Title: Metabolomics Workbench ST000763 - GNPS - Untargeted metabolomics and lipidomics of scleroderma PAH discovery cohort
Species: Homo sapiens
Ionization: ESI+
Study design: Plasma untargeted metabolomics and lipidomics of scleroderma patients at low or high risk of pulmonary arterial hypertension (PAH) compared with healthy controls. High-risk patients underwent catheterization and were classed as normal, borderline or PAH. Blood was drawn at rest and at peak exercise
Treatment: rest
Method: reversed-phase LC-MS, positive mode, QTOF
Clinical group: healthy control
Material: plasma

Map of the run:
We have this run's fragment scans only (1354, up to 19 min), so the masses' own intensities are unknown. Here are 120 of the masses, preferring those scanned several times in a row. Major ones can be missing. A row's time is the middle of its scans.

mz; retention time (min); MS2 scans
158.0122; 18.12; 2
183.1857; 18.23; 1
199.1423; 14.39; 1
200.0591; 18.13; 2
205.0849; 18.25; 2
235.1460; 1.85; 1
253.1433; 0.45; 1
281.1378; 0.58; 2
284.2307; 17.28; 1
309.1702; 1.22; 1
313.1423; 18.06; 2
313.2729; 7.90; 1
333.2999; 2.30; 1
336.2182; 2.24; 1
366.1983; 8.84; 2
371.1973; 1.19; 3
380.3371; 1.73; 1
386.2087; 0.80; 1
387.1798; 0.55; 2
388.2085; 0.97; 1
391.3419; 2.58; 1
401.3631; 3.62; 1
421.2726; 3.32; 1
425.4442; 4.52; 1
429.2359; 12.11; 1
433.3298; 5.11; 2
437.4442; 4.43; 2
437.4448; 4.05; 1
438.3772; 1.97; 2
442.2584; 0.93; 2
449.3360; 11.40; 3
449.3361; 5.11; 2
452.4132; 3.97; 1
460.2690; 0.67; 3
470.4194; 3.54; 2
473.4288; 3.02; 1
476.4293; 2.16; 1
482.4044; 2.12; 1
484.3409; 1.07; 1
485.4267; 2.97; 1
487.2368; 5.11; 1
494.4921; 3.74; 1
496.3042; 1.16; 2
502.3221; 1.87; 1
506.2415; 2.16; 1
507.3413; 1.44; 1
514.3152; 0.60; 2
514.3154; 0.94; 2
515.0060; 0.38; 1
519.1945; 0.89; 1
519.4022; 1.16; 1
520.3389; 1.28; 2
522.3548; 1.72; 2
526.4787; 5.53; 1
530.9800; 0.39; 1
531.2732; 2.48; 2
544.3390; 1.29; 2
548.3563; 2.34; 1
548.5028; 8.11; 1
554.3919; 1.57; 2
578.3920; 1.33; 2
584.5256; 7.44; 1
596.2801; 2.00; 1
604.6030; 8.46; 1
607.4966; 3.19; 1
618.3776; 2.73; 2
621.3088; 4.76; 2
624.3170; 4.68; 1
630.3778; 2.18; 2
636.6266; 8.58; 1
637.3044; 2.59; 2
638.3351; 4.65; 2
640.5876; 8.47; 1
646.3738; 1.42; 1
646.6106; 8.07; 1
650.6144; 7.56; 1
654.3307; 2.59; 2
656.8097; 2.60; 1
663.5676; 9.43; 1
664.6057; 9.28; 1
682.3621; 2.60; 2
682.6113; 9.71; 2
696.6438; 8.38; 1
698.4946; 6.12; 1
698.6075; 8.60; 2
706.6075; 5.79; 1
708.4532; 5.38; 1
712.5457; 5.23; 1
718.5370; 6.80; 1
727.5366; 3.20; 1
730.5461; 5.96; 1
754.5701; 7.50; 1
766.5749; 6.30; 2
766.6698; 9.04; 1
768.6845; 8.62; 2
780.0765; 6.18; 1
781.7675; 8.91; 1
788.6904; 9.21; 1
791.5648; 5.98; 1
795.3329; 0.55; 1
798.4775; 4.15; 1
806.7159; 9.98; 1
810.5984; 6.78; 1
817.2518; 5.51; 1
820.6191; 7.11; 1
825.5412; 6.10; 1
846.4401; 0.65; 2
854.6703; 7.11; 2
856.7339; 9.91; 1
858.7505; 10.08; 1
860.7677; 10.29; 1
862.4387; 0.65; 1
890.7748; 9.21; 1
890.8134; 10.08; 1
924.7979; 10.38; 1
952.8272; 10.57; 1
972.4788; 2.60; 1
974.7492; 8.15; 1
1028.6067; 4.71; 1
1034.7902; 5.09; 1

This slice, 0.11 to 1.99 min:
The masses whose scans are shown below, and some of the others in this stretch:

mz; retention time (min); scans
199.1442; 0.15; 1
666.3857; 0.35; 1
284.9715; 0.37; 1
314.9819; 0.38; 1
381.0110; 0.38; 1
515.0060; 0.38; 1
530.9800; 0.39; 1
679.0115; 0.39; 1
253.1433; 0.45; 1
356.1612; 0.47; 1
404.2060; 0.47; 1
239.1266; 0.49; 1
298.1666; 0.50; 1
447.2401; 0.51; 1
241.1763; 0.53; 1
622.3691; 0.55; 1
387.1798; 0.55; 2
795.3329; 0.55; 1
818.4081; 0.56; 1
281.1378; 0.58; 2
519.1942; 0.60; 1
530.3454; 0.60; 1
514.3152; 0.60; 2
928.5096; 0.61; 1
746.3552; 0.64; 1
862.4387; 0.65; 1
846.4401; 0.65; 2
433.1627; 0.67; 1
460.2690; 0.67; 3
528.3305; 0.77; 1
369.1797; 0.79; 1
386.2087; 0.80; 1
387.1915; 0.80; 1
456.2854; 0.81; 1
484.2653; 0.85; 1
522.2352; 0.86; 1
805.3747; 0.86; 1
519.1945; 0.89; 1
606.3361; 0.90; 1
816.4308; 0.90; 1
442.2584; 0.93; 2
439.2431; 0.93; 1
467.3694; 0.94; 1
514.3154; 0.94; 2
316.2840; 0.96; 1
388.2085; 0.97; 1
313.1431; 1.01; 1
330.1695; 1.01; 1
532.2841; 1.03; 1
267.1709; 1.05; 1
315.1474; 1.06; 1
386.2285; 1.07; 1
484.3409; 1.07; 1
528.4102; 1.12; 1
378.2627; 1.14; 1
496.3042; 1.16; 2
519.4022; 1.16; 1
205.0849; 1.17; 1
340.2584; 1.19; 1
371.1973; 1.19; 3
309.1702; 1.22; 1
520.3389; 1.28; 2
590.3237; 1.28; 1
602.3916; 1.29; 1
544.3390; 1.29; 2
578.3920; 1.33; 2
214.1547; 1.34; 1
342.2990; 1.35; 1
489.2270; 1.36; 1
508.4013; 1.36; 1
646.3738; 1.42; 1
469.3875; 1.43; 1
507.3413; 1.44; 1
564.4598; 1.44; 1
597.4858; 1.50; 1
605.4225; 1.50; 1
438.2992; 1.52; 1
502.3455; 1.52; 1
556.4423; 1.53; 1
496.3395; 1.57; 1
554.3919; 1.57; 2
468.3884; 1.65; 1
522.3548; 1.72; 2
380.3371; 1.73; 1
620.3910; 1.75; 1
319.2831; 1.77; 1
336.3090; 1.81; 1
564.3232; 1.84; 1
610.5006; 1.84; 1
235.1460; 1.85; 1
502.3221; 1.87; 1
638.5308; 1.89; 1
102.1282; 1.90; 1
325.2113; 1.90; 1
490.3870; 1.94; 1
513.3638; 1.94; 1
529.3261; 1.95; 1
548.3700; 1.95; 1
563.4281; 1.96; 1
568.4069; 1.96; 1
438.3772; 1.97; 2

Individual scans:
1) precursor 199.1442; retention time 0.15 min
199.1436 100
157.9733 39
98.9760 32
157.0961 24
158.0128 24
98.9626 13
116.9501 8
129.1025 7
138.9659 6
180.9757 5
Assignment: Unknown.

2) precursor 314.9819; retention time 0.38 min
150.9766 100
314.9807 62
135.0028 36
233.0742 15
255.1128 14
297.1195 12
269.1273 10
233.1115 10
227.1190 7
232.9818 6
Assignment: Likely inorganic or metal-containing ion.

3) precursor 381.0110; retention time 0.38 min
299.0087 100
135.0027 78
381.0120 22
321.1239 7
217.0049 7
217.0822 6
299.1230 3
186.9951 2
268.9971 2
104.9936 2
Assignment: Ranked ion formulas (unconfirmed): C13H9N4O8S+, score 0.10.

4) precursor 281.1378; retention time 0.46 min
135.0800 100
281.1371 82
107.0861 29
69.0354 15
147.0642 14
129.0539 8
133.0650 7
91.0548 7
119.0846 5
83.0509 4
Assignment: The ion is C15H21O5+.
Peaks: 91.0548 C7H7+ (loss of C8H14O5); 107.0861 C8H11+ (loss of C7H10O5); 119.0846 C9H11+ (loss of C6H10O5); 129.0539 C6H9O3+ (loss of C9H12O2); 133.0650 C9H9O+ (loss of C6H12O4); 135.0800 C9H11O+ (loss of C6H10O4); 147.0642 C6H11O4+ (loss of C9H10O); 281.1371 C15H21O5+ (precursor)

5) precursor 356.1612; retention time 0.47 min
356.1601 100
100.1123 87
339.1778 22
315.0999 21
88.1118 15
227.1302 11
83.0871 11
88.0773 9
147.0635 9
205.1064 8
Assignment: Low-mass fragments fit 100.1123 C6H14N+, 88.1118 C5H14N+.

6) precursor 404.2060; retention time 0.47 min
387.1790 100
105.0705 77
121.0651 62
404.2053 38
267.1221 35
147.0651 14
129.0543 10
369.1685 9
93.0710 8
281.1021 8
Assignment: C22H30NO6+; most likely C22H26O6 as [M+NH4]+. No structure assigned.
Peaks: 93.0710 C7H9+; 105.0705 C8H9+; 121.0651 C8H9O+; 129.0543 C6H9O3+; 147.0651 C6H11O4+; 267.1221 C14H19O5+ (loss of C8H11NO); 281.1021 C14H17O6+ (loss of C8H13N); 369.1685 C22H25O5+ (loss of H2O + NH3); 387.1790 C22H27O6+ (loss of NH3); 404.2053 C22H30NO6+ (precursor)
Chance of each structure for C22H26O6 [M+NH4]+: Cc1ccc(C2OC3COC(c4ccc(C)cc4)OC3C(C(O)CO)O2)cc1 (0.47); Cc1cccc(C2OC3COC(c4cccc(C)c4)OC3C(C(O)CO)O2)c1 (0.06); Cc1ccccc1C1OC2COC(c3ccccc3C)OC2C(C(O)CO)O1 (0.05); Cc1ccc(C2OCC(C3OC(c4ccc(C)cc4)OC3C(O)CO)O2)cc1 (0.04); other (0.38)

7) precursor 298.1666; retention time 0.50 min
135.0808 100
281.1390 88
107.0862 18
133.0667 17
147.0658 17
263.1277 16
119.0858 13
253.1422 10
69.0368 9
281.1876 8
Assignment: C15H24NO5+; most likely C15H20O5 as [M+NH4]+. No structure assigned.
Peaks: 107.0862 C8H11+ (loss of C7H13NO5); 119.0858 C9H11+ (loss of C6H13NO5); 135.0808 C9H11O+ (loss of C6H13NO4); 147.0658 C6H11O4+ (loss of C9H13NO); 253.1422 C14H21O4+ (loss of CH3NO); 263.1277 C15H19O4+ (loss of H2O + NH3); 281.1390 C15H21O5+ (loss of NH3)

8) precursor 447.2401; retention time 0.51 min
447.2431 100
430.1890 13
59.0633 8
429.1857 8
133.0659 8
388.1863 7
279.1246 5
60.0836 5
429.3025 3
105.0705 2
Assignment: Low-mass fragments fit 105.0705 C8H9+.

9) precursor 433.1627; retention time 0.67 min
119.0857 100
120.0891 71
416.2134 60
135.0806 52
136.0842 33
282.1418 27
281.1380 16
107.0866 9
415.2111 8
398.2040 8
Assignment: Low-mass fragments fit 119.0857 C9H11+, 107.0866 C8H11+.

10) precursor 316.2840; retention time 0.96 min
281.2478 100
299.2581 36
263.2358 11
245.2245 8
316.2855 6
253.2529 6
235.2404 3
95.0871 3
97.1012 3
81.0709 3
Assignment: The ion is C18H38NO3+. Likely class: Fatty Acyls.
Peaks: 253.2529 C17H33O+ (loss of CH5NO2); 263.2358 C18H31O+ (loss of 2 H2O + NH3); 281.2478 C18H33O2+ (loss of H2O + NH3); 299.2581 C18H35O3+ (loss of NH3); 316.2855 C18H38NO3+ (precursor)

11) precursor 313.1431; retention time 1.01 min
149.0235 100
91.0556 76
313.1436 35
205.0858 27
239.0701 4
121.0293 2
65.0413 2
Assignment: [M+H]+ of C19H20O4; probably Benzyl butyl phthalate, CCCCOC(=O)c1ccccc1C(=O)OCc1ccccc1 or a near isomer. Likely class: Benzene and substituted derivatives.
Peaks: 91.0556 C7H7+; 149.0235 C8H5O3+ (loss of C11H16O); 205.0858 C12H13O3+ (loss of C7H8O); 313.1436 C19H21O4+ (precursor)
Chance of each structure for C19H20O4 [M+H]+: Benzyl butyl phthalate, CCCCOC(=O)c1ccccc1C(=O)OCc1ccccc1 (0.45); other (0.55)

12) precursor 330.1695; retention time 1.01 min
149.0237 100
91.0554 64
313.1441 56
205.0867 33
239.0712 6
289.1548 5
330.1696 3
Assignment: Comes out with scan 11, and the two masses fit one molecule, C19H20O4, as [M+H]+ there and [M+NH4]+ here. [M+NH4]+ of C19H20O4: Benzyl butyl phthalate, CCCCOC(=O)c1ccccc1C(=O)OCc1ccccc1, or an isomer much like it. Likely class: Benzene and substituted derivatives.
Peaks: 91.0554 C7H7+; 149.0237 C8H5O3+ (loss of C11H19NO); 205.0867 C12H13O3+ (loss of C7H11NO); 313.1441 C19H21O4+ (loss of NH3); 330.1696 C19H24NO4+ (precursor)

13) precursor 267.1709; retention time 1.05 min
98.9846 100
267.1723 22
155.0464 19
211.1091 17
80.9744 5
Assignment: [M+H]+ of C12H27O4P: Tributyl phosphate, CCCCOP(=O)(OCCCC)OCCCC.
Peaks: 80.9744 H2O3P+ (loss of C12H26O); 98.9846 H4O4P+ (loss of C12H24); 155.0464 C4H12O4P+ (loss of C8H16); 211.1091 C8H20O4P+ (loss of C4H8); 267.1723 C12H28O4P+ (precursor)
Chance of each structure for C12H27O4P [M+H]+: Tributyl phosphate, CCCCOP(=O)(OCCCC)OCCCC (0.92); other (0.08)

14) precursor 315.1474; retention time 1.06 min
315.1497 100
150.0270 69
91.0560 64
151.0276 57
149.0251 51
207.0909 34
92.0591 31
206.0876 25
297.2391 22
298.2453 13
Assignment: Not annotated.

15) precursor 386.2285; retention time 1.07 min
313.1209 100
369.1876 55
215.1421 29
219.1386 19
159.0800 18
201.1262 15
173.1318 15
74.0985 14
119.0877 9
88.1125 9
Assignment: Low-mass fragments fit 88.1125 C5H14N+.

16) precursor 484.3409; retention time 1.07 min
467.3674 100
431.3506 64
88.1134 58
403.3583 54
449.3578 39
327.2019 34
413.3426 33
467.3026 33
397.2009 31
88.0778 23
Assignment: Low-mass fragments fit 88.1134 C5H14N+.

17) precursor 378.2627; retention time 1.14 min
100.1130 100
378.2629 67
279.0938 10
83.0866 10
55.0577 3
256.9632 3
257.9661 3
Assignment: C22H36NO4+; most likely C22H35NO4 as [M+H]+. No structure assigned. Likely class: Benzene and substituted derivatives.
Peaks: 83.0866 C6H11+; 100.1130 C6H14N+; 378.2629 C22H36NO4+ (precursor)

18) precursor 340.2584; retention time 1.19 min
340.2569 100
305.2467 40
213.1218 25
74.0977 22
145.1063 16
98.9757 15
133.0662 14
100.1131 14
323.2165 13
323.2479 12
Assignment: Low-mass fragments fit 100.1131 C6H14N+, 74.0977 C4H12N+.

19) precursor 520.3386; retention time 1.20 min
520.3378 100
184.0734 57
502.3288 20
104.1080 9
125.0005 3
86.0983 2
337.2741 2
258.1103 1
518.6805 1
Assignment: Fragments are those of a lysophosphatidylcholine. Mass fits LPC 18:2, C26H50NO7P, as [M+H]+.
Peaks: 104.1080 C5H14NO+; 125.0005 C2H6O4P+; 184.0734 C5H15NO4P+; 502.3288 C26H49NO6P+ (loss of H2O); 520.3378 C26H51NO7P+ (precursor)

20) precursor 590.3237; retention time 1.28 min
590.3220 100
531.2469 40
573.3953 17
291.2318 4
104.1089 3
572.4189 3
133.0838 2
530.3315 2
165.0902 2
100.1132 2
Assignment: A weak lead: LPC 22:6, C30H50NO7P, [M+Na]+. This scan alone may not settle the call.
Peaks: 100.1132 C6H14N+; 165.0902 C10H13O2+; 531.2469 C27H41NaO7P+ (loss of C3H9N); 590.3220 C30H50NNaO7P+ (precursor)

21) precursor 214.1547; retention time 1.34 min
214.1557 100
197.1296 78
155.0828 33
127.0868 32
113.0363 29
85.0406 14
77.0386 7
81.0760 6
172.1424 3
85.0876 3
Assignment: C10H20N3O2+; most likely C10H19N3O2 as [M+H]+. No structure assigned.
Peaks: 77.0386 C6H5+; 85.0406 C3H5N2O+ (loss of C7H15NO); 127.0868 C6H11N2O+ (loss of C4H9NO); 155.0828 C7H11N2O2+ (loss of C3H9N); 197.1296 C10H17N2O2+ (loss of NH3); 214.1557 C10H20N3O2+ (precursor)

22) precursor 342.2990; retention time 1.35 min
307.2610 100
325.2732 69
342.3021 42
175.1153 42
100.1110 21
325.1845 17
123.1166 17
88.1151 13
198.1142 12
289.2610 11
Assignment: The ion is C20H40NO3+.

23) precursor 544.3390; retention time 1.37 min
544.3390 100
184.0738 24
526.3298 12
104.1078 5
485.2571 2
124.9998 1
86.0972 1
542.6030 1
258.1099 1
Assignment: lysophosphatidylcholine; LPC 20:4; C28H50NO7P; [M+H]+.
Peaks: 86.0972 C5H12N+; 104.1078 C5H14NO+; 124.9998 C2H6O4P+; 184.0738 C5H15NO4P+; 526.3298 C28H49NO6P+ (loss of H2O); 544.3390 C28H51NO7P+ (precursor)

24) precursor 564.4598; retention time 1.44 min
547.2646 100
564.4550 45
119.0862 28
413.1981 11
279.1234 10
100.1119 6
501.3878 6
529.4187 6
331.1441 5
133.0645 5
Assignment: Low-mass fragments fit 119.0862 C9H11+, 100.1119 C6H14N+.

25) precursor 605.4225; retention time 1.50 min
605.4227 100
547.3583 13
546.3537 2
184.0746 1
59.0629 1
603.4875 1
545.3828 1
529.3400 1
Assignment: The ion is C30H62NaO10+. This ion alone may not settle the call.

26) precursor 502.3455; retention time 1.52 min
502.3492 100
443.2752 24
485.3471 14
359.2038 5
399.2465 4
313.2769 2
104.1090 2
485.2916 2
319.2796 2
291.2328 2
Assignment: Mass differences fit C3H9N to 443.2752.

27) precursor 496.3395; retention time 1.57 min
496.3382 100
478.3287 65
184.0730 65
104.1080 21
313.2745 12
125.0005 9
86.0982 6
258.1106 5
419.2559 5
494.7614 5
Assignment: Level 3: LPC 16:0 | C24H50NO7P | [M+H]+.
Peaks: 104.1080 C5H14NO+; 125.0005 C2H6O4P+; 184.0730 C5H15NO4P+; 258.1106 C8H21NO6P+; 313.2745 C19H37O3+ (loss of C5H14NO4P); 419.2559 C21H40O6P+; 478.3287 C24H49NO6P+ (loss of H2O); 496.3382 C24H51NO7P+ (precursor)

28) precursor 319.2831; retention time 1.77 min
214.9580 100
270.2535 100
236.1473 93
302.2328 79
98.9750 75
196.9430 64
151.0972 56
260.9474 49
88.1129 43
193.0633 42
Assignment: The ion is C18H39O4+. This ion alone may not settle the call.

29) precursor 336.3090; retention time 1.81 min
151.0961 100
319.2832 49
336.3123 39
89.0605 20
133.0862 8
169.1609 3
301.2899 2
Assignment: [M+NH4]+ of C18H38O4; probably Triethylene Glycol Monododecyl Ether, CCCCCCCCCCCCOCCOCCOCCO or a near isomer. Likely class: Organooxygen compounds.
Peaks: 151.0961 C6H15O4+ (loss of C12H27N); 319.2832 C18H39O4+ (loss of NH3); 336.3123 C18H42NO4+ (precursor)

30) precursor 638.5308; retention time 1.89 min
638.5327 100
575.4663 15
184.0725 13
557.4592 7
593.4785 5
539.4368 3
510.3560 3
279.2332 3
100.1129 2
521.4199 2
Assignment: Mass differences fit C2H7N to 593.4785. Low-mass fragments fit 100.1129 C6H14N+.

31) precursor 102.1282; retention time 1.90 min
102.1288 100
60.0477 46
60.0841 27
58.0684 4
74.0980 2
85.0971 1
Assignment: Tentative composition C6H16N+.

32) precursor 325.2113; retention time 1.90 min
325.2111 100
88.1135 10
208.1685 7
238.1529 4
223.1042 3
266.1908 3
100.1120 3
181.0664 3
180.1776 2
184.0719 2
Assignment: Low-mass fragments fit 100.1120 C6H14N+.

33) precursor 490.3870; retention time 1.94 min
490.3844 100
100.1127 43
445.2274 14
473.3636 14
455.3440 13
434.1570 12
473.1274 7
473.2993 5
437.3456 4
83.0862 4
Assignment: Mass differences fit NH3 to 473.3636. Low-mass fragments fit 100.1127 C6H14N+, 83.0862 C6H11+.

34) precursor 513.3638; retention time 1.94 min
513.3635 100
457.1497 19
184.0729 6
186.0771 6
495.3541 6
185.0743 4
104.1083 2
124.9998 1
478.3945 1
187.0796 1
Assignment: Tentative composition C24H54N2O7P+. This ion alone may not settle the call.
Peaks: 104.1083 C5H14NO+; 124.9998 C2H6O4P+; 184.0729 C5H15NO4P+; 186.0771 C8H12NO4+; 495.3541 C24H52N2O6P+ (loss of H2O); 513.3635 C24H54N2O7P+ (precursor)

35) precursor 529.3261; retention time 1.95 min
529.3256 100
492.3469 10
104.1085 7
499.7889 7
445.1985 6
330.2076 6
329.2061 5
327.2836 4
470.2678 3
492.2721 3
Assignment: No confident match or formula.

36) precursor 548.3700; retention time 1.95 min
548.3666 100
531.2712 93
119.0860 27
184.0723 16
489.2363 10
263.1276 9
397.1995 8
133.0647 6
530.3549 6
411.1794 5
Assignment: Low-mass fragments fit 119.0860 C9H11+.

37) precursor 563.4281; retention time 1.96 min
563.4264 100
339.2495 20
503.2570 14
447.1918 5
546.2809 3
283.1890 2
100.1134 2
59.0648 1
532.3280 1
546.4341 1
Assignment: Tentative composition C32H60NaO6+. This ion alone may not settle the call.

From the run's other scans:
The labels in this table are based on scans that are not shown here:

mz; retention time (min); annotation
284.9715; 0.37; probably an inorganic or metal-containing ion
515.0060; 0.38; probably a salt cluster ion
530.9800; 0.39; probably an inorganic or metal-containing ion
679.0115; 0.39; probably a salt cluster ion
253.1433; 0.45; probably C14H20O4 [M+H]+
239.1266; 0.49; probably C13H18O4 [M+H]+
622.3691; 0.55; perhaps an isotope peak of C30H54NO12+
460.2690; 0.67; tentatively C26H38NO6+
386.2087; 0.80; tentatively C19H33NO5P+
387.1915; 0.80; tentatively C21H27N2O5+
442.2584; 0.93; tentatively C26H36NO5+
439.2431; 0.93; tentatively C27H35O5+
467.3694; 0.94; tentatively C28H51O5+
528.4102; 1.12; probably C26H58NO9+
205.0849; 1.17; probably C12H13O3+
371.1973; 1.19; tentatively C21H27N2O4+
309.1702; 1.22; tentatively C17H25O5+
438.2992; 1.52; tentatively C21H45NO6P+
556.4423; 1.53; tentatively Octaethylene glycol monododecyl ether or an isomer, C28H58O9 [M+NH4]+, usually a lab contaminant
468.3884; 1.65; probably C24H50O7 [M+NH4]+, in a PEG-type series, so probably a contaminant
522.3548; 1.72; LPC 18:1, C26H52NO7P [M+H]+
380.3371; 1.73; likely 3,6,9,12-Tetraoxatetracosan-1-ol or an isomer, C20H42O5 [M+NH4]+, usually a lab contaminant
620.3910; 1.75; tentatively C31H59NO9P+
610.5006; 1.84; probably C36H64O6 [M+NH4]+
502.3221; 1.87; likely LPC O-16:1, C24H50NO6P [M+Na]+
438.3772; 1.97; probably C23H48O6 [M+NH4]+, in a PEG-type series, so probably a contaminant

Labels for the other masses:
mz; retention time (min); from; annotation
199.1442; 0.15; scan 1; not assigned
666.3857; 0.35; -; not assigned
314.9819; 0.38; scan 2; probably an inorganic or metal-containing ion
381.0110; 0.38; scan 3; not assigned
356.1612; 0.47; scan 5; not assigned
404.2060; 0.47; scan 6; probably C22H26O6 [M+NH4]+
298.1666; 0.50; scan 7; probably C15H20O5 [M+NH4]+
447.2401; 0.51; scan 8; not assigned
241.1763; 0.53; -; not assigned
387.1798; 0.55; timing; probably [M+H]+ of the molecule that gives 404.2060 (C22H26O6)
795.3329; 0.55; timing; probably [2M+Na]+ of the molecule that gives 404.2060 (C22H26O6)
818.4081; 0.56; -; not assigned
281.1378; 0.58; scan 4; C15H21O5+
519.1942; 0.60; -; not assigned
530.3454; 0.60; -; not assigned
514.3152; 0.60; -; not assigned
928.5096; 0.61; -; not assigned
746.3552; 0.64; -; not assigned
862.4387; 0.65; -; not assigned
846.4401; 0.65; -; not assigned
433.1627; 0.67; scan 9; not assigned
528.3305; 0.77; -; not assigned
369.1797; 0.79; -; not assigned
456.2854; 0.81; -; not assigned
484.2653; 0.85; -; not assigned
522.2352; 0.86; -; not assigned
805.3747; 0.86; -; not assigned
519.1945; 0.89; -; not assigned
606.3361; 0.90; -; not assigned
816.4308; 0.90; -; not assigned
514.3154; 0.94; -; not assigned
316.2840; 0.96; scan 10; C18H38NO3+
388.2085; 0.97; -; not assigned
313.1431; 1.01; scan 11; likely Benzyl butyl phthalate or an isomer, C19H20O4 [M+H]+, usually a lab contaminant
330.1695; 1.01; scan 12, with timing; probably [M+NH4]+ of the molecule that gives 313.1431 (likely Benzyl butyl phthalate or an isomer), usually a lab contaminant
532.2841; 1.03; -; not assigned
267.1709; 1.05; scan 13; Tributyl phosphate, C12H27O4P [M+H]+, usually a lab contaminant
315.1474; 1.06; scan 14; not assigned
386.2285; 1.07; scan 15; not assigned
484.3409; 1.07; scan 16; not assigned
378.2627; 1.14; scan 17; probably C22H35NO4 [M+H]+
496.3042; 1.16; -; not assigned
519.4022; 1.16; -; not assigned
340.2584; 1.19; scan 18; not assigned
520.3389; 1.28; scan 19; LPC 18:2, C26H50NO7P [M+H]+
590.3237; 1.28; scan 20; tentatively LPC 22:6, C30H50NO7P [M+Na]+
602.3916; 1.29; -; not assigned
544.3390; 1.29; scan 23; LPC 20:4, C28H50NO7P [M+H]+
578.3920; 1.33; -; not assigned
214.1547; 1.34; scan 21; probably C10H19N3O2 [M+H]+
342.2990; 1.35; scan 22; probably C20H40NO3+
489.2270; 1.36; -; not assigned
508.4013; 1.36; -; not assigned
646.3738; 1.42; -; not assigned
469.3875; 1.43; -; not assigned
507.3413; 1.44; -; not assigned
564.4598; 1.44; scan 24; not assigned
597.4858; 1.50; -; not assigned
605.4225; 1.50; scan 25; probably C30H62NaO10+
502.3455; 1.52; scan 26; not assigned
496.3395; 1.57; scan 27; LPC 16:0, C24H50NO7P [M+H]+
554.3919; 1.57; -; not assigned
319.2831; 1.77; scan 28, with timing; probably [M+H]+ of the molecule that gives 336.3090 (likely Triethylene Glycol Monododecyl Ether or an isomer), usually a lab contaminant
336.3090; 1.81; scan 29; likely Triethylene Glycol Monododecyl Ether or an isomer, C18H38O4 [M+NH4]+, usually a lab contaminant
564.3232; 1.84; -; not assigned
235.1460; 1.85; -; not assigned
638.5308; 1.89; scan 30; not assigned
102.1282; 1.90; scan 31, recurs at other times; tentatively C6H16N+ (perhaps background, or a peak's tail)
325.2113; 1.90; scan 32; not assigned
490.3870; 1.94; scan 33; not assigned
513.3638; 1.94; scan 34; tentatively C24H54N2O7P+
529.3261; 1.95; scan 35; not assigned
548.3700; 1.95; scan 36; not assigned
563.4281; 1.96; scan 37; tentatively C32H60NaO6+
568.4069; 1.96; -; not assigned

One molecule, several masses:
- At 0.47 min, 3 masses probably come from one molecule, C22H26O6: 404.2060 [M+NH4]+, 387.1798 [M+H]+ and 795.3329 [2M+Na]+.
- At 1.01 min, 2 masses probably come from one molecule, likely Benzyl butyl phthalate or an isomer (C19H20O4), usually a lab contaminant: 313.1431 [M+H]+ and 330.1695 [M+NH4]+.
- At 1.81 min, 2 masses probably come from one molecule, likely Triethylene Glycol Monododecyl Ether or an isomer (C18H38O4), usually a lab contaminant: 336.3090 [M+NH4]+ and 319.2831 [M+H]+.